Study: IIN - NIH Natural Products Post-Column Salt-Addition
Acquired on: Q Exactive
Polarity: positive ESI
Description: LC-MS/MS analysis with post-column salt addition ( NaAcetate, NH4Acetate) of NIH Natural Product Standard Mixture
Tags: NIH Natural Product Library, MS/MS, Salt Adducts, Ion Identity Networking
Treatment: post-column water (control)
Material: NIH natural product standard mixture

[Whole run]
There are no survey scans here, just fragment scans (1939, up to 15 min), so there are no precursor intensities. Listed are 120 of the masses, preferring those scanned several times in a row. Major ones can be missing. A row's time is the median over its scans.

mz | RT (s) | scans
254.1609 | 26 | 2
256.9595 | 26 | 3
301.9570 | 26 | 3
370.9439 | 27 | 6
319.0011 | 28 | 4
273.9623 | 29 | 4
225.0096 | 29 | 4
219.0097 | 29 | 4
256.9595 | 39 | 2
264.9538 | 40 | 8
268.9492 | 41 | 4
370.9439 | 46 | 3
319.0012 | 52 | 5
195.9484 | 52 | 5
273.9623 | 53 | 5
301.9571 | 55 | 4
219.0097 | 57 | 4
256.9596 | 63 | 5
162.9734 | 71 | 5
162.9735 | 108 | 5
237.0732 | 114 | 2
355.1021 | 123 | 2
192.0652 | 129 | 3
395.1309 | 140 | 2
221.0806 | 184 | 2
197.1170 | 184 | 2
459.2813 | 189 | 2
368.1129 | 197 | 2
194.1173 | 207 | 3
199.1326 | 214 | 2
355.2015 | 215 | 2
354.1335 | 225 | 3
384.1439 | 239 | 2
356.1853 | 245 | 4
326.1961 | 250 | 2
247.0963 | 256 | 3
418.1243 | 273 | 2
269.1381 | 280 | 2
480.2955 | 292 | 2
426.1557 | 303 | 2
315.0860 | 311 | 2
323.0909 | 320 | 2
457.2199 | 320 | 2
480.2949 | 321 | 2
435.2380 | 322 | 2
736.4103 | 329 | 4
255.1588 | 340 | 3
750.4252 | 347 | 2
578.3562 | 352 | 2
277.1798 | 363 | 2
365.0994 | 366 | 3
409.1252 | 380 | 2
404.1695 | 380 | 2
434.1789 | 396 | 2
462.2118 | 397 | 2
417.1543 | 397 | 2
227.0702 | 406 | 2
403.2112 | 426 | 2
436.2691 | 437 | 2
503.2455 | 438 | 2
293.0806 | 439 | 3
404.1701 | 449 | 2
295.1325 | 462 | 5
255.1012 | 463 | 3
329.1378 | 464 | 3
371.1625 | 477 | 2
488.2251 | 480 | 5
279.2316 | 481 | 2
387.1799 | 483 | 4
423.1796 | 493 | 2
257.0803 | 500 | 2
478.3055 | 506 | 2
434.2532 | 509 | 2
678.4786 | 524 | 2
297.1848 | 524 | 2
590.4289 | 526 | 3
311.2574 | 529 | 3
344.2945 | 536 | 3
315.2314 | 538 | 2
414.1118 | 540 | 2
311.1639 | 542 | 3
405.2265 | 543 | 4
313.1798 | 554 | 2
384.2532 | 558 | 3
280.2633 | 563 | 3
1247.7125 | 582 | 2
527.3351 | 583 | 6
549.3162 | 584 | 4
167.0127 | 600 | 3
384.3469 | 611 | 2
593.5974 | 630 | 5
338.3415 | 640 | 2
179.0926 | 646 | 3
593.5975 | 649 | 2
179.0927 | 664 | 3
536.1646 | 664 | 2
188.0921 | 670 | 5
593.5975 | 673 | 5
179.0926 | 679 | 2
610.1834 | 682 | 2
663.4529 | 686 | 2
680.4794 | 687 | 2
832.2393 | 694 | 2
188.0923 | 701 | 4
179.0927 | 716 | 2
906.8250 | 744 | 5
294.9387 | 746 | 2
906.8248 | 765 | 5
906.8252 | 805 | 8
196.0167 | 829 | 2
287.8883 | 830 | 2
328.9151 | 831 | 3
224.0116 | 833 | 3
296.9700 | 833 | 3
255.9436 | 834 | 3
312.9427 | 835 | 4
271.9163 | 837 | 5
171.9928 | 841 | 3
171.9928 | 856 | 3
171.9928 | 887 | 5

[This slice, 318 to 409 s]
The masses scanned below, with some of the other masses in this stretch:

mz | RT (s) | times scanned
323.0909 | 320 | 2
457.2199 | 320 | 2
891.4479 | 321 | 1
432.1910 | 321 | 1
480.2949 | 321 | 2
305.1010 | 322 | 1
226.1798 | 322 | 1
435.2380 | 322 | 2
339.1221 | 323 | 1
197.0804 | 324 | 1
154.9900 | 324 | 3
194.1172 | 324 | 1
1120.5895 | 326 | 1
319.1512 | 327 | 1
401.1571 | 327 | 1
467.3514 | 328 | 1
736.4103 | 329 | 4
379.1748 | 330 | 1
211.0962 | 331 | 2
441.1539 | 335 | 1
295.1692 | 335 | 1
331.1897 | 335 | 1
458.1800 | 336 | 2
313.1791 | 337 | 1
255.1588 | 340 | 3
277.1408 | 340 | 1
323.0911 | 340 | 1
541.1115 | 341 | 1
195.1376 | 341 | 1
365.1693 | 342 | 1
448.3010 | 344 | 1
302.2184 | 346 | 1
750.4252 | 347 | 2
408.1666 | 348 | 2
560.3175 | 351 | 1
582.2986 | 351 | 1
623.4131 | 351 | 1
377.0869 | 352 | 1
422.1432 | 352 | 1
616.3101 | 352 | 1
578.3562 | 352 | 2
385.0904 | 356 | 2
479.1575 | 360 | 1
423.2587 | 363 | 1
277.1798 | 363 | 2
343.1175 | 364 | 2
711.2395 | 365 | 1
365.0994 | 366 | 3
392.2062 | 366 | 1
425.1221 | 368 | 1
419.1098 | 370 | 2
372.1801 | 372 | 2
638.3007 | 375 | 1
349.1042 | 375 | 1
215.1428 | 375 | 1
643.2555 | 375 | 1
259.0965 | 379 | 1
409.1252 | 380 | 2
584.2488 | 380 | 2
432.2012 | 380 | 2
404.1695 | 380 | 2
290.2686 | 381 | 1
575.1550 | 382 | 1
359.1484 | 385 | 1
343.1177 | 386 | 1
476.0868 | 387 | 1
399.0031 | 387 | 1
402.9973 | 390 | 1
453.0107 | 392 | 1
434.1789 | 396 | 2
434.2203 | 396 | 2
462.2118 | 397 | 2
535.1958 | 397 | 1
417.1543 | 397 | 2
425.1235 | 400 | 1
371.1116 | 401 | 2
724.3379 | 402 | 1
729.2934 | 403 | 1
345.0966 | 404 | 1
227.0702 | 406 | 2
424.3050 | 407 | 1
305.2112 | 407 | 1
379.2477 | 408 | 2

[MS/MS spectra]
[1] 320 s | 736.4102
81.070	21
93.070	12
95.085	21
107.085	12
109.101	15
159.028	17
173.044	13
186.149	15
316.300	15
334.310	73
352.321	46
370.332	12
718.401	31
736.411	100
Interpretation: Likely formula C35H61NO15 ([M+H]+, ion C35H62NO15+). Confidence 0.80. Likely class: Carboxylic acids and derivatives.
Assigned peaks: 81.070: C6H9+; 93.070: C7H9+; 95.085: C7H11+; 107.085: C8H11+; 109.101: C8H13+; 159.028: C6H7O5+; 173.044: C7H9O5+; 186.149: C10H20NO2+; 316.300: C22H38N+; 334.310: C22H40NO+; 352.321: C22H42NO2+; 370.332: C22H44NO3+; 718.401: C35H60NO14+ (loss of H2O); 736.411: precursor

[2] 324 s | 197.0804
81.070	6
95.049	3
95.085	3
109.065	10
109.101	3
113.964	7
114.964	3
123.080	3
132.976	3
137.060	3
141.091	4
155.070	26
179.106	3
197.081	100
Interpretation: Tentatively Cantharidin, CC12C(=O)OC(=O)C1(C)C1CCC2O1 or a related isomer (C10H12O4, [M+H]+). Confidence 0.56.
Chance of each structure for C10H12O4 [M+H]+: 34% Cantharidin, CC12C(=O)OC(=O)C1(C)C1CCC2O1; 66% something else
Assigned peaks: 81.070: C6H9+; 95.049: C6H7O+; 95.085: C7H11+; 109.065: C7H9O+ (loss of C3H4O3); 109.101: C8H13+ (loss of C2O4); 123.080: C8H11O+ (loss of C2H2O3); 137.060: C8H9O2+ (loss of C2H4O2); 141.091: C8H13O2+ (loss of C2O2); 155.070: C8H11O3+ (loss of C2H2O); 197.081: precursor

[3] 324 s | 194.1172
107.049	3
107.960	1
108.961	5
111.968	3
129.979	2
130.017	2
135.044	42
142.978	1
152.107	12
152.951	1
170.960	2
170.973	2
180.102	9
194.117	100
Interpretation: Ion formula C11H16NO2+; adduct and structure open. Confidence 0.96.
Chance of each structure for C11H16NO2 [M]+: 29% (4-carboxyphenyl)methyl-trimethylazanium, C[N+](C)(C)Cc1ccc(C(=O)O)cc1; 71% something else
Assigned peaks: 107.049: C7H7O+ (loss of C4H9NO); 135.044: C8H7O2+ (loss of C3H9N); 152.107: C9H14NO+ (loss of C2H2O); 180.102: C10H14NO2+ (loss of CH2); 194.117: precursor

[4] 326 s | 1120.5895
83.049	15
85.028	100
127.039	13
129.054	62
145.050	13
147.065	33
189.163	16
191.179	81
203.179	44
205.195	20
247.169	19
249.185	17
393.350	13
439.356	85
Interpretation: Likely formula C54H86O23 ([M+NH4]+, ion C54H90NO23+). Confidence 0.98. Likely class: Prenol lipids.
Chance of each structure for C54H86O23 [M+NH4]+: 21% Cyaonoside A, CC1OC(OC2C(O)C(C(=O)O)OC(OC3CCC4(C)C(CCC5(C)C4CC=C4C6CC(C)(C)CCC6(C(=O)OC6OC(CO)C(O)C(O)C6O)CCC45C)C3(C)C)C2OC2OC(CO)C(O)C(O)C2O)C(O)C(O)C1O; 19% CC1OC(OC2C(OC3C(OC4CCC5(C)C(CCC6(C)C5CC=C5C7CC(C)(C)CCC7(C(=O)OC7OC(CO)C(O)C(O)C7O)CCC56C)C4(C)C)OC(C(=O)O)C(O)C3O)OC(CO)C(O)C2O)C(O)C(O)C1O; 9% CC1OC(OC2C(O)C(CO)OC(OC3C(OC4CCC5(C)C(CCC6(C)C5CC=C5C7CC(C)(C)CCC7(C(=O)OC7OC(CO)C(O)C(O)C7O)CCC56C)C4(C)C)OC(C(=O)O)C(O)C3O)C2O)C(O)C(O)C1O; 6% CC1OC(OC2C(CO)OC(OC(=O)C34CCC(C)(C)CC3C3=CCC5C6(C)CCC(OC7OC(C(=O)O)C(O)C(O)C7OC7OC(CO)C(O)C(O)C7O)C(C)(C)C6CCC5(C)C3(C)CC4)C(O)C2O)C(O)C(O)C1O; 45% something else
Assigned peaks: 83.049: C5H7O+; 85.028: C4H5O2+; 127.039: C6H7O3+; 129.054: C6H9O3+; 145.050: C6H9O4+; 147.065: C6H11O4+; 189.163: C14H21+; 191.179: C14H23+; 203.179: C15H23+; 205.195: C15H25+; 247.169: C16H23O2+; 249.185: C16H25O2+; 393.350: C29H45+; 439.356: C30H47O2+

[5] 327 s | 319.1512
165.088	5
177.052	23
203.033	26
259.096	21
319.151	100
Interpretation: Ion formula C16H24NaO5+; adduct and structure open.

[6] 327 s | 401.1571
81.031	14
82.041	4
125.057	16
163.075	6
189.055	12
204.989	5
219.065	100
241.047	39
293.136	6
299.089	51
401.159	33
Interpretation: Tentatively COc1cc2oc(=O)ccc2cc1C(OC(=O)CC(C)C)C(O)C(C)(C)O (C20H26O7, [M+Na]+). Confidence 0.53. Likely class: Coumarins and derivatives.
Chance of each structure for C20H26O7 [M+Na]+: 53% COc1cc2oc(=O)ccc2cc1C(OC(=O)CC(C)C)C(O)C(C)(C)O; 17% COc1cc2oc(=O)ccc2cc1C(O)C(OC(=O)CC(C)C)C(C)(C)O; 3% CCC(C)C(=O)OC(C(O)c1cc2ccc(=O)oc2cc1OC)C(C)(C)O; 27% something else
Assigned peaks: 81.031: C3H6NaO+; 125.057: C5H10NaO2+; 163.075: C10H11O2+; 189.055: C11H9O3+; 219.065: C12H11O4+; 241.047: C12H10NaO4+; 293.136: C14H22NaO5+; 299.089: C15H16NaO5+; 401.159: precursor

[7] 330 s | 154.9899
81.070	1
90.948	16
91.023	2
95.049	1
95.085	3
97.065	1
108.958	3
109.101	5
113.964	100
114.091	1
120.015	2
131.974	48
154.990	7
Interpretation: Probably not a sample metabolite as such: iron adduct ion, FeC4H7N2O+. Confidence 0.92.

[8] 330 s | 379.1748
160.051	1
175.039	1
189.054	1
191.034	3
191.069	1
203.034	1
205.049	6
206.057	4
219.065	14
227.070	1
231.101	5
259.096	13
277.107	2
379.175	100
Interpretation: Elutes with scan 6, and together they fit one molecule, C20H26O7, as [M+Na]+ there and [M+H]+ here. [M+H]+ of [2,3-dihydroxy-1-(7-methoxy-2-oxochromen-6-yl)-3-methylbutyl] 3-methylbutanoate [IIN-based: Match] (C20H26O7); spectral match. COc1cc2oc(=O)ccc2cc1C(OC(=O)CC(C)C)C(O)C(C)(C)O. Class: Coumarins and derivatives.
Assigned peaks: 175.039: C10H7O3+ (*c1cc2ccc(=O)oc2cc1OC); 189.054: C11H9O3+; 191.034: C10H7O4+; 191.069: C11H11O3+; 203.034: C11H7O4+; 205.049: C11H9O4+; 206.057: C11H10O4+•; 219.065: C12H11O4+; 231.101: C14H15O3+; 259.096: C15H15O4+; 277.107: C15H17O5+ (*C(c1cc2ccc(=O)oc2cc1OC)C(O)C(C)(C)O); 379.175: precursor

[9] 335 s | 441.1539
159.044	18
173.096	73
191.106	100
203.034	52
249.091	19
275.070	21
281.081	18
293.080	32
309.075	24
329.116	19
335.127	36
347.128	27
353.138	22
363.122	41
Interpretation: Probably not a sample metabolite as such: calcium adduct ion, CaC16H30N2O8Na+. Confidence 0.59.

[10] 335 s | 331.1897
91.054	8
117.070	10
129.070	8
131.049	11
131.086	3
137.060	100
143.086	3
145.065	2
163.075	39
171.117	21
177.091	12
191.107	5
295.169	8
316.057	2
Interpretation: [M+H]+ of 1-(4-hydroxy-3-methoxyphenyl)-7-phenylheptane-3,5-diol (C20H26O4); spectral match. COc1cc(CCC(O)CC(O)CCc2ccccc2)ccc1O. Belongs to Phenylpropanoids and polyketides > Diarylheptanoids.
Assigned peaks: 91.054: C7H7+ benzyl/tropylium; 117.070: C9H9+; 129.070: C10H9+; 131.049: C9H7O+; 131.086: C10H11+; 137.060: C8H9O2+ (*Cc1ccc(O)c(OC)c1); 143.086: C11H11+; 145.065: C10H9O+; 163.075: C10H11O2+; 171.117: C13H15+; 177.091: C11H13O2+; 191.107: C12H15O2+; 295.169: C20H23O2+ (loss of 2 H2O)

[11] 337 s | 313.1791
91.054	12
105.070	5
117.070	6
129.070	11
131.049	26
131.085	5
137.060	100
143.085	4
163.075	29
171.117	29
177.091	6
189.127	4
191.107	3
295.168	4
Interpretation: Elutes with scan 10, and the two masses fit one molecule, C20H26O4, as [M+H]+ there and [M+H-H2O]+ here. Tentatively 1-(4-hydroxy-3-methoxyphenyl)-7-phenylheptane-3,5-diol, COc1cc(CCC(O)CC(O)CCc2ccccc2)ccc1O (C20H26O4, [M+H-H2O]+). Confidence 0.68.
Chance of each structure: 68% 1-(4-hydroxy-3-methoxyphenyl)-7-phenylheptane-3,5-diol, COc1cc(CCC(O)CC(O)CCc2ccccc2)ccc1O as [M+H-H2O]+; 10% Yakuchinone-A, COc1cc(CCC(=O)CCCCc2ccccc2)ccc1O as [M+H]+; 4% 7-(4-hydroxy-3-methoxyphenyl)-1-phenylheptan-3-one, COc1cc(CCCCC(=O)CCc2ccccc2)ccc1O as [M+H]+; 18% something else
Assigned peaks: 91.054: C7H7+; 105.070: C8H9+; 117.070: C9H9+; 129.070: C10H9+; 131.049: C9H7O+; 131.085: C10H11+; 137.060: C8H9O2+; 163.075: C10H11O2+; 171.117: C13H15+; 177.091: C11H13O2+

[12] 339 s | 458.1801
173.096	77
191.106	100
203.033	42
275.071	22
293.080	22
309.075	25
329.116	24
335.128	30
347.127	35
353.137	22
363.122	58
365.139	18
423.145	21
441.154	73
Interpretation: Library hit: Butyrolactone III; C24H24O8; [M+NH4]+; C1(Cc2ccc(O)c(CC3OC3(C)C)c2)(C(=O)OC)OC(=O)C(O)=C1c1ccc(O)cc1. Belongs to Lipids and lipid-like molecules / Fatty Acyls.
Assigned peaks: 173.096: C12H13O+; 191.106: C12H15O2+ (*Cc1ccc(O)c(CC2OC2(C)C)c1); 203.033: C11H7O4+; 293.080: C18H13O4+; 309.075: C18H13O5+; 329.116: C22H17O3+; 335.128: C21H19O4+; 347.127: C22H19O4+; 353.137: C21H21O5+; 363.122: C22H19O5+; 365.139: C22H21O5+ (loss of C2H7NO3); 423.145: C24H23O7+ (loss of H2O + NH3); 441.154: C24H25O8+ (loss of NH3)

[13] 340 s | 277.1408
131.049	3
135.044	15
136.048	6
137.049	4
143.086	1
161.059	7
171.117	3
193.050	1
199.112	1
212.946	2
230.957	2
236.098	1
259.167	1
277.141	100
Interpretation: Likely formula C14H22O4 ([M+Na]+, ion C14H22NaO4+). This ion alone may not settle the call. Confidence 0.85.
Assigned peaks: 131.049: C9H7O+; 135.044: C8H7O2+; 143.086: C11H11+; 171.117: C13H15+; 199.112: C14H15O+; 277.141: precursor

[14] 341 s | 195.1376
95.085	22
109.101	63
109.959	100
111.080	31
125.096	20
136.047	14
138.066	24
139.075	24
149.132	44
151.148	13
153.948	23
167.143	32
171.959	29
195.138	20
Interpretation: Likely formula C12H18O2 ([M+H]+, ion C12H19O2+). Confidence 0.81.
Assigned peaks: 95.085: C7H11+; 109.101: C8H13+ (loss of C4H6O2); 111.080: C7H11O+ (loss of C5H8O); 125.096: C8H13O+ (loss of C4H6O); 139.075: C8H11O2+ (loss of C4H8); 149.132: C11H17+ (loss of CH2O2); 151.148: C11H19+ (loss of CO2); 167.143: C11H19O+ (loss of CO); 195.138: precursor

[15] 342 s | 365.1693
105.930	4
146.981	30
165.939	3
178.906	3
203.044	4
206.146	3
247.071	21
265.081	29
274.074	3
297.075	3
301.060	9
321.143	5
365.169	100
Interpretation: [M+Na]+ of C14H31O7P, probably bis(2-butoxyethyl) 2-hydroxyethyl phosphate, CCCCOCCOP(=O)(OCCO)OCCOCCCC. Confidence 0.71. Likely class: Organic phosphoric acids and derivatives.
Chance of each structure for C14H31O7P [M+Na]+: 71% bis(2-butoxyethyl) 2-hydroxyethyl phosphate, CCCCOCCOP(=O)(OCCO)OCCOCCCC; 29% something else
Assigned peaks: 146.981: C2H5NaO4P+; 203.044: C6H13NaO4P+; 247.071: C8H17NaO5P+; 265.081: C8H19NaO6P+; 321.143: C12H27NaO6P+ (loss of C2H4O); 365.169: precursor

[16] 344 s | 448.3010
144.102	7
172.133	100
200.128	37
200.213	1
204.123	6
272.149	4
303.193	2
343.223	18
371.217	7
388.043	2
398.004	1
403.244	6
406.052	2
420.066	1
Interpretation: Likely formula C21H38N2O7 ([M+NH4]+, ion C21H42N3O7+). Confidence 0.88.
Assigned peaks: 144.102: C7H14NO2+; 172.133: C9H18NO2+; 200.128: C10H18NO3+; 204.123: C9H18NO4+; 272.149: C13H22NO5+; 343.223: C17H31N2O5+; 371.217: C18H31N2O6+; 403.244: C19H35N2O7+ (loss of C2H7N)

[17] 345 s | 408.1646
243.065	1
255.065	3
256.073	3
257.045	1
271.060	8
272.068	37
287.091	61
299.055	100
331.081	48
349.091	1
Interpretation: Likely formula C20H22O8 ([M+NH4]+, ion C20H26NO8+). Confidence 0.98. Likely class: Benzene and substituted derivatives.
Chance of each structure for C20H22O8 [M+NH4]+: 20% CCCOC(=O)c1c(O)cc(C)cc1Oc1c(OC)cc(O)cc1C(=O)OC (in silico); 80% something else
Assigned peaks: 272.068: C15H12O5+•; 287.091: C16H15O5+; 331.081: C17H15O7+

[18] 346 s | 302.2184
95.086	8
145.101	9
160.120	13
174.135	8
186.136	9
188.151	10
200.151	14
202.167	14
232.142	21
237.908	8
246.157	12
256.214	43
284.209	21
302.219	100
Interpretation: Losses from the precursor: CH2O2 to 256.214. Small ions: 95.086 C7H11+.

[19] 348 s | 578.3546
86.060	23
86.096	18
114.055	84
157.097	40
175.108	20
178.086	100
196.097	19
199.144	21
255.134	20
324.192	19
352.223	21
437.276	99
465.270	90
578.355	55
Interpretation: Level 2: destruxin A | C29H47N5O7 | [M+H]+ | C=CCC1OC(=O)CCNC(=O)C(C)N(C)C(=O)C(C(C)C)N(C)C(=O)C(C(C)CC)NC(=O)C2CCCN2C1=O Isomers are not excluded. Class: Peptidomimetics.
Assigned peaks: 86.060: C4H8NO+; 86.096: C5H12N+; 114.055: C5H8NO2+; 157.097: C7H13N2O2+; 175.108: C7H15N2O3+; 178.086: C10H12NO2+; 196.097: C10H14NO3+; 199.144: C10H19N2O2+; 255.134: C12H19N2O4+; 324.192: C16H26N3O4+; 352.223: C18H30N3O4+; 437.276: C22H37N4O5+; 465.270: C23H37N4O6+; 578.355: precursor

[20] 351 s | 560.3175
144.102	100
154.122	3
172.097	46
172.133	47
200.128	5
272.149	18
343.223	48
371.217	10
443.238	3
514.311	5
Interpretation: Likely formula C26H45N3O10 ([M+H]+, ion C26H46N3O10+). Confidence 0.78. Likely class: Peptidomimetics.
Chance of each structure for C26H45N3O10 [M+H]+: 18% CC(O)C(=O)NC(C(=O)OC(C(=O)NC(C(=O)OC(C)C(=O)NC(C(=O)O)C(C)C)C(C)C)C(C)C)C(C)C; 5% CC(OC(=O)C(NC(=O)C(OC(=O)C(NC(=O)C(C)OC(=O)C(N)C(C)C)C(C)C)C(C)C)C(C)C)C(=O)O; 77% something else
Assigned peaks: 144.102: C7H14NO2+; 172.097: C8H14NO3+; 172.133: C9H18NO2+; 200.128: C10H18NO3+; 272.149: C13H22NO5+; 343.223: C17H31N2O5+; 371.217: C18H31N2O6+; 514.311: C25H44N3O8+ (loss of CH2O2)

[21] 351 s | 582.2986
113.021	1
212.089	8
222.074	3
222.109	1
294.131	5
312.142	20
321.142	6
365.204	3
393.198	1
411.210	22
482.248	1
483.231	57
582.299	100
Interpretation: Elutes with scan 20, and together they fit one molecule, C26H45N3O10, as [M+H]+ there and [M+Na]+ here. [M+Na]+ of C26H45N3O10; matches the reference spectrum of CC(O)C(=O)NC(C(=O)OC(C(=O)NC(C(=O)OC(C)C(=O)NC(C(=O)O)C(C)C)C(C)C)C(C)C)C(C)C. Class: Peptidomimetics.
Assigned peaks: 113.021: C3H6NaO3+; 212.089: C8H15NNaO4+; 222.074: C9H13NNaO4+; 222.109: C10H17NNaO3+; 294.131: C13H21NNaO5+; 312.142: C13H23NNaO6+; 321.142: C14H22N2NaO5+; 365.204: C17H30N2NaO5+; 411.210: C18H32N2NaO7+; 483.231: C21H36N2NaO9+ (loss of C5H9NO); 582.299: precursor

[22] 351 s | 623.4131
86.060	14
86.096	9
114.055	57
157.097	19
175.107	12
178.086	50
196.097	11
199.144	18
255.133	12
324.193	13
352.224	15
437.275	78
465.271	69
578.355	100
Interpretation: Likely formula C31H51N5O7 ([M+NH4]+, ion C31H55N6O7+). Confidence 0.80.
Assigned peaks: 86.060: C4H8NO+; 86.096: C5H12N+; 114.055: C5H8NO2+; 157.097: C7H13N2O2+; 175.107: C7H15N2O3+; 178.086: C10H12NO2+; 196.097: C10H14NO3+; 199.144: C10H19N2O2+; 255.133: C12H19N2O4+; 324.193: C18H28O5+•; 352.224: C20H32O5+•; 437.275: C22H37N4O5+; 465.271: C23H37N4O6+; 578.355: C29H48N5O7+ (loss of C2H7N)

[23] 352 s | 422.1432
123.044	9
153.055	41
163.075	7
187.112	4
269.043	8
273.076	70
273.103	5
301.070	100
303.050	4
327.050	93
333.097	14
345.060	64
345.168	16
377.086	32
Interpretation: Likely formula C20H20O9 ([M+NH4]+, ion C20H24NO9+). Confidence 0.77.
Assigned peaks: 123.044: C7H7O2+; 153.055: C8H9O3+; 163.075: C10H11O2+; 187.112: C13H15O+; 273.076: C15H13O5+; 301.070: C16H13O6+; 303.050: C15H11O7+; 327.050: C17H11O7+; 333.097: C17H17O7+ (loss of C3H7NO2); 345.060: C17H13O8+; 377.086: C18H17O9+ (loss of C2H7N)

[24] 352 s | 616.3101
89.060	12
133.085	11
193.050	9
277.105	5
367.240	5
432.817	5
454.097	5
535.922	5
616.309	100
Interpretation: Appears at about the same time as scan 19, and together they fit one molecule, C29H47N5O7, as [M+H]+ there and [M+K]+ here. Likely destruxin A, C=CCC1OC(=O)CCNC(=O)C(C)N(C)C(=O)C(C(C)C)N(C)C(=O)C(C(C)CC)NC(=O)C2CCCN2C1=O or a close isomer (C29H47N5O7, [M+K]+). Confidence 0.77. Likely class: Peptidomimetics. This ion alone may not settle the call.
Assigned peaks: 193.050: C10H9O4+; 367.240: C23H36KO+; 616.309: precursor

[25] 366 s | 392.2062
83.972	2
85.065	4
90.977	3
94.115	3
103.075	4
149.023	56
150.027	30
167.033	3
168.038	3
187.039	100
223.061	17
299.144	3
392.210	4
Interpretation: Candidate ion formulas, none certain: C21H30NO6+ 0.82. Assuming C21H30NO6+: peaks explained: 223.061 C11H11O5+, 187.039 C11H7O3+, 149.023 C8H5O3+.

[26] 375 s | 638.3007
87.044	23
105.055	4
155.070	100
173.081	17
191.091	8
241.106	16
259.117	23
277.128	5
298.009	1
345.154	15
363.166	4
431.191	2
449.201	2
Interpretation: [M+NH4]+ of C28H44O15, probably CC(O)CC(=O)OC(C)CC(=O)OC(C)CC(=O)OC(C)CC(=O)OC(C)CC(=O)OC(C)CC(=O)OC(C)CC(=O)O. Confidence 0.75. Likely class: Carboxylic acids and derivatives.
Chance of each structure for C28H44O15 [M+NH4]+: 75% CC(O)CC(=O)OC(C)CC(=O)OC(C)CC(=O)OC(C)CC(=O)OC(C)CC(=O)OC(C)CC(=O)OC(C)CC(=O)O; 25% something else
Assigned peaks: 87.044: C4H7O2+; 155.070: C8H11O3+; 173.081: C8H13O4+; 191.091: C8H15O5+; 241.106: C12H17O5+; 259.117: C12H19O6+; 277.128: C12H21O7+; 345.154: C16H25O8+

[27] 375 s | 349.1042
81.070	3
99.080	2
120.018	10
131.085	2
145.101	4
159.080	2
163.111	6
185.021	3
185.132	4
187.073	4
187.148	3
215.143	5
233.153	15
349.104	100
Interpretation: Ion formula C19H18NaO5+; adduct and structure open. Confidence 0.98. Likely class: Coumarins and derivatives. This ion alone may not settle the call.
Assigned peaks: 81.070: C6H9+; 99.080: C6H11O+; 131.085: C10H11+; 145.101: C11H13+; 159.080: C11H11O+; 163.111: C11H15O+; 185.021: C9H6NaO3+; 187.073: C10H12NaO2+; 349.104: precursor

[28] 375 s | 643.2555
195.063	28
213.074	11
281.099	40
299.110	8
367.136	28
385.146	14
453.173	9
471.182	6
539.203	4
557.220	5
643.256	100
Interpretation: Appears at about the same time as scan 26, and together they fit one molecule, C28H44O15, as [M+NH4]+ there and [M+Na]+ here. [M+Na]+ of C28H44O15, probably CC(O)CC(=O)OC(C)CC(=O)OC(C)CC(=O)OC(C)CC(=O)OC(C)CC(=O)OC(C)CC(=O)OC(C)CC(=O)O. Confidence 0.80. Likely class: Carboxylic acids and derivatives.
Chance of each structure for C28H44O15 [M+Na]+: 80% CC(O)CC(=O)OC(C)CC(=O)OC(C)CC(=O)OC(C)CC(=O)OC(C)CC(=O)OC(C)CC(=O)OC(C)CC(=O)O; 20% something else
Assigned peaks: 195.063: C8H12NaO4+; 213.074: C8H14NaO5+; 281.099: C12H18NaO6+; 299.110: C12H20NaO7+; 367.136: C16H24NaO8+; 385.146: C16H26NaO9+; 453.173: C20H30NaO10+; 471.182: C20H32NaO11+; 557.220: C24H38NaO13+ (loss of C4H6O2); 643.256: precursor

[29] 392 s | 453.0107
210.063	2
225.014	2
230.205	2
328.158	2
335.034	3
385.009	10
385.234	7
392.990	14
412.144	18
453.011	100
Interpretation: Likely formula C18H16Cl2O8 ([M+Na]+, ion C18H16Cl2NaO8+).

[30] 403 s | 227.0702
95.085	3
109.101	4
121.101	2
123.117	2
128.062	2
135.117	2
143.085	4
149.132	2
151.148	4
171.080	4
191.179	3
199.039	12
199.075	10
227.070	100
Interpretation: Likely formula C14H10O3 ([M+H]+, ion C14H11O3+). Confidence 0.74.
Assigned peaks: 128.062: C10H8+•; 143.085: C11H11+ (loss of C3O3); 171.080: C12H11O+ (loss of C2O2); 199.039: C12H7O3+ (loss of C2H4); 199.075: C13H11O2+ (loss of CO); 227.070: precursor

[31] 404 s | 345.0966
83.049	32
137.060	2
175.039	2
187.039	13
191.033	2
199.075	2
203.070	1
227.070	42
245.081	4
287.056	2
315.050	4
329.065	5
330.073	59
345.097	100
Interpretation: Ion formula C18H17O7+; adduct and structure open. Confidence 1.00. Likely class: Flavonoids.
Assigned peaks: 83.049: C5H7O+; 137.060: C8H9O2+; 187.039: C11H7O3+; 199.075: C13H11O2+; 227.070: C14H11O3+; 245.081: C14H13O4+; 315.050: C16H11O7+ (loss of C2H6); 329.065: C17H13O7+ (loss of CH4); 330.073: C17H14O7+•; 345.097: precursor

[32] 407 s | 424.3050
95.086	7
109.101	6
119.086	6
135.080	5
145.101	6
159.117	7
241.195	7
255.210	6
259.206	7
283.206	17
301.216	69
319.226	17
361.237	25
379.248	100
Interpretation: Ion formula C24H42NO5+; adduct and structure open. Confidence 0.92.
Assigned peaks: 95.086: C7H11+; 109.101: C8H13+; 119.086: C9H11+; 135.080: C9H11O+; 145.101: C11H13+; 159.117: C12H15+; 259.206: C18H27O+; 319.226: C20H31O3+; 361.237: C22H33O4+; 379.248: C22H35O5+ (loss of C2H7N)

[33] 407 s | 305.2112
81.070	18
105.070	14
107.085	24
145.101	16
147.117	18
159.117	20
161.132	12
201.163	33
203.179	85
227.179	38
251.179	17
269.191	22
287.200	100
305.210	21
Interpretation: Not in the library, but it fragments like 4-hydroxy-6-[2-(2-methyl-1,2,4a,5,6,7,8,8a-octahydronaphthalen-1-yl)ethyl]oxan-2-one (CC1C=CC2CCCCC2C1CCC1CC(O)CC(=O)O1) offset by +12.0000 = +C. Ion C19H29O3+, neutral C19H28O3. The formula is firmer than the structure.
Assigned peaks: 81.070: C6H9+; 105.070: C8H9+; 107.085: C8H11+; 145.101: C11H13+; 147.117: C11H15+; 159.117: C12H15+; 161.132: C12H17+; 201.163: C15H21+; 227.179: C17H23+ (loss of C2H6O3); 251.179: C19H23+ (loss of 3 H2O); 269.191: C19H25O+ (loss of 2 H2O); 287.200: C19H27O2+ (loss of H2O); 305.210: precursor

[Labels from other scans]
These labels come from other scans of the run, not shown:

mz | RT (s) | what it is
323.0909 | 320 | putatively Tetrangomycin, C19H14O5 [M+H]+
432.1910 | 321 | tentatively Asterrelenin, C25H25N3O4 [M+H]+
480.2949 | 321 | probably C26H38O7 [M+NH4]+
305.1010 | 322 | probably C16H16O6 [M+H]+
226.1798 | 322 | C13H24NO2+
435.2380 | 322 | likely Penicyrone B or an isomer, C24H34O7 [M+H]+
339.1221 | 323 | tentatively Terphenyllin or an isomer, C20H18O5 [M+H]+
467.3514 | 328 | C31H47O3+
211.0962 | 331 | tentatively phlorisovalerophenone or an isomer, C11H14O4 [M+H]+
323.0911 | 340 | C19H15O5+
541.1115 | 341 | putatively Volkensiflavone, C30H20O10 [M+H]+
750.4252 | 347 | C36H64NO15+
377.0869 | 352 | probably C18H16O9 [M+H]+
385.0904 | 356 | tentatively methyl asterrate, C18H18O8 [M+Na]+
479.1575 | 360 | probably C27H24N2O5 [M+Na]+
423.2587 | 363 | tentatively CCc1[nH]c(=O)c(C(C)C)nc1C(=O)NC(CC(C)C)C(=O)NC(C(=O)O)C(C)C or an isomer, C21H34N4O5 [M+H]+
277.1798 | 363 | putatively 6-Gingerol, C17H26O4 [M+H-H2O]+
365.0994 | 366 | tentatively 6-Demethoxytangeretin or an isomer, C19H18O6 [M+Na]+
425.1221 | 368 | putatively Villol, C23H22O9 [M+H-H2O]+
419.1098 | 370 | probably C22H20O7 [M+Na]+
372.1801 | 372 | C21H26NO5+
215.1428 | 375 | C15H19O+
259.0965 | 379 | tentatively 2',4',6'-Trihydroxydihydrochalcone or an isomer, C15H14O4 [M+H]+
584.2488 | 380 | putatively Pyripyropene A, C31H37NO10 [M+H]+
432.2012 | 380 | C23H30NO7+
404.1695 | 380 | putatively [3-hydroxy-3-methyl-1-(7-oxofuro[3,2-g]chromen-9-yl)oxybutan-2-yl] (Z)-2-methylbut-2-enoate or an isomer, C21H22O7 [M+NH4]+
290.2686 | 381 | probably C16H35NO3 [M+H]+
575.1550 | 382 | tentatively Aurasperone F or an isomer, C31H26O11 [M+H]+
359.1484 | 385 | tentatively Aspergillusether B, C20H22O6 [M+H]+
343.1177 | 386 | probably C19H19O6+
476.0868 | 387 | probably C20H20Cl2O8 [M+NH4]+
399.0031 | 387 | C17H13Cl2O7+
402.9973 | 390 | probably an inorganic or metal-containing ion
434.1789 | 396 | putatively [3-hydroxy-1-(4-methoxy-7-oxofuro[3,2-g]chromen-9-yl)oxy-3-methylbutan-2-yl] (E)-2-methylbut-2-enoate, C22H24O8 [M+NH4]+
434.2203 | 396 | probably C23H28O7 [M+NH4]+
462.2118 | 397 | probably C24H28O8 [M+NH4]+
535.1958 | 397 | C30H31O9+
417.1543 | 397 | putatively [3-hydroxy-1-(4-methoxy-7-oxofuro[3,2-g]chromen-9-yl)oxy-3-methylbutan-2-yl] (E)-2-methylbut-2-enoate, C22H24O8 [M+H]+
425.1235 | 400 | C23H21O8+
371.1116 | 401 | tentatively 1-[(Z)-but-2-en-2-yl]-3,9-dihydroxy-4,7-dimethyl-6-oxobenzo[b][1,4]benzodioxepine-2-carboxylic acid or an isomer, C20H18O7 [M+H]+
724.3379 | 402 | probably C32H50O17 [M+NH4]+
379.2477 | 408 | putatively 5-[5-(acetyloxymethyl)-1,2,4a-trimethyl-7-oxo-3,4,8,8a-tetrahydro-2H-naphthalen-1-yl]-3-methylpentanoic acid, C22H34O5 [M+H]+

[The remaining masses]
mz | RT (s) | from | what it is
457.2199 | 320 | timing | probably [M+Na]+ of the molecule that gives 435.2380 (likely Penicyrone B or an isomer)
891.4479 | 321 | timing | probably [2M+Na]+ of the molecule that gives 435.2380 (likely Penicyrone B or an isomer)
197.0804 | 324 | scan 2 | tentatively Cantharidin or an isomer, C10H12O4 [M+H]+
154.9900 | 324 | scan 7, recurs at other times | probably an iron adduct ion (perhaps background, or a peak's tail)
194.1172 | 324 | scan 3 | C11H16NO2+
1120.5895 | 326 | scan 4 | probably C54H86O23 [M+NH4]+
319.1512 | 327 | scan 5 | probably C16H24NaO5+
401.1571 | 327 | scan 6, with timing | tentatively COc1cc2oc(=O)ccc2cc1C(OC(=O)CC(C)C)C(O)C(C)(C)O, C20H26O7 [M+Na]+, though it may just be [M+Na]+ of the molecule that gives 379.1748 (C20H26O7)
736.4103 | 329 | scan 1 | probably C35H61NO15 [M+H]+
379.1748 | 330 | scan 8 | putatively [2,3-dihydroxy-1-(7-methoxy-2-oxochromen-6-yl)-3-methylbutyl] 3-methylbutanoate [IIN-based: Match], C20H26O7 [M+H]+
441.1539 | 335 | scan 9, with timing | probably [M+H]+ of the molecule that gives 458.1800 (putatively Butyrolactone III)
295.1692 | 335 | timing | probably [M+H-2H2O]+ of the molecule that gives 331.1897 (C20H26O4)
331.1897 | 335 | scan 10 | putatively 1-(4-hydroxy-3-methoxyphenyl)-7-phenylheptane-3,5-diol, C20H26O4 [M+H]+
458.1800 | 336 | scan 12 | putatively Butyrolactone III, C24H24O8 [M+NH4]+
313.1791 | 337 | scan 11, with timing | probably [M+H-H2O]+ of the molecule that gives 331.1897 (C20H26O4)
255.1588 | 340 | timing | probably [M+H]+ of the molecule that gives 277.1408 (C14H22O4)
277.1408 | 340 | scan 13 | probably C14H22O4 [M+Na]+
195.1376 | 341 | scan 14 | probably C12H18O2 [M+H]+
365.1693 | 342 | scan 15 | likely bis(2-butoxyethyl) 2-hydroxyethyl phosphate, C14H31O7P [M+Na]+, usually a lab contaminant
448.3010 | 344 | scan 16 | probably C21H38N2O7 [M+NH4]+
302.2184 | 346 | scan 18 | unassigned
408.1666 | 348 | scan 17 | probably C20H22O8 [M+NH4]+
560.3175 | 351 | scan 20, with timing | probably [M+H]+ of the molecule that gives 582.2986 (C26H45N3O10)
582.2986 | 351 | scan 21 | putatively CC(O)C(=O)NC(C(=O)OC(C(=O)NC(C(=O)OC(C)C(=O)NC(C(=O)O)C(C)C)C(C)C)C(C)C)C(C)C, C26H45N3O10 [M+Na]+
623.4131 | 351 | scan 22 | probably C31H51N5O7 [M+NH4]+
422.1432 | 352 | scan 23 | probably C20H20O9 [M+NH4]+
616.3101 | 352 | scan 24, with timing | probably [M+K]+ of the molecule that gives 578.3562 (putatively destruxin A or an isomer)
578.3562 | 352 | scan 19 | putatively destruxin A or an isomer, C29H47N5O7 [M+H]+
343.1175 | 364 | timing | probably [M+H]+ of the molecule that gives 365.0994 (tentatively 6-Demethoxytangeretin or an isomer)
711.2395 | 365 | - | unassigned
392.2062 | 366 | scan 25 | unassigned
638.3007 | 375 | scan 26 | likely CC(O)CC(=O)OC(C)CC(=O)OC(C)CC(=O)OC(C)CC(=O)OC(C)CC(=O)OC(C)CC(=O)OC(C)CC(=O)O, C28H44O15 [M+NH4]+, usually a lab contaminant
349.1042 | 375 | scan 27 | probably C19H18NaO5+
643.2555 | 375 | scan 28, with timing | probably [M+Na]+ of the molecule that gives 638.3007 (C28H44O15), usually a lab contaminant
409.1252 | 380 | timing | probably [M+Na]+ of the molecule that gives 404.1695 (C21H22O7)
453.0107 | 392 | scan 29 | probably C18H16Cl2O8 [M+Na]+
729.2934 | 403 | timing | probably [M+Na]+ of the molecule that gives 724.3379 (C32H50O17)
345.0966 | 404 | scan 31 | C18H17O7+
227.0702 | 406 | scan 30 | probably C14H10O3 [M+H]+
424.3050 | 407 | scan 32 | C24H42NO5+
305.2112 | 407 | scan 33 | C19H29O3+

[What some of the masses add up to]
- At 322 s, 3 masses probably come from one molecule, likely Penicyrone B or an isomer (C24H34O7): 435.2380 [M+H]+, 457.2199 [M+Na]+ and 891.4479 [2M+Na]+.
- At 335 s, 3 masses probably come from one molecule, putatively 1-(4-hydroxy-3-methoxyphenyl)-7-phenylheptane-3,5-diol (C20H26O4): 331.1897 [M+H]+, 313.1791 [M+H-H2O]+ and 295.1692 [M+H-2H2O]+.
- At 336 s, 2 masses probably come from one molecule, putatively Butyrolactone III (C24H24O8): 458.1800 [M+NH4]+ and 441.1539 [M+H]+.
- At 340 s, 2 masses probably come from one molecule, C14H22O4: 277.1408 [M+Na]+ and 255.1588 [M+H]+.
- At 351 s, 2 masses probably come from one molecule, putatively CC(O)C(=O)NC(C(=O)OC(C(=O)NC(C(=O)OC(C)C(=O)NC(C(=O)O)C(C)C)C(C)C)C(C)C)C(C)C (C26H45N3O10): 582.2986 [M+Na]+ and 560.3175 [M+H]+.
- At 352 s, 2 masses probably come from one molecule, putatively destruxin A or an isomer (C29H47N5O7): 578.3562 [M+H]+ and 616.3101 [M+K]+.
- At 366 s, 2 masses probably come from one molecule, tentatively 6-Demethoxytangeretin or an isomer (C19H18O6): 365.0994 [M+Na]+ and 343.1175 [M+H]+.
- At 375 s, 2 masses probably come from one molecule, likely CC(O)CC(=O)OC(C)CC(=O)OC(C)CC(=O)OC(C)CC(=O)OC(C)CC(=O)OC(C)CC(=O)OC(C)CC(=O)O (C28H44O15), usually a lab contaminant: 638.3007 [M+NH4]+ and 643.2555 [M+Na]+.
- At 380 s, 2 masses probably come from one molecule, putatively [3-hydroxy-3-methyl-1-(7-oxofuro[3,2-g]chromen-9-yl)oxybutan-2-yl] (Z)-2-methylbut-2-enoate or an isomer (C21H22O7): 404.1695 [M+NH4]+ and 409.1252 [M+Na]+.
- At 402 s, 2 masses probably come from one molecule, C32H50O17: 724.3379 [M+NH4]+ and 729.2934 [M+Na]+.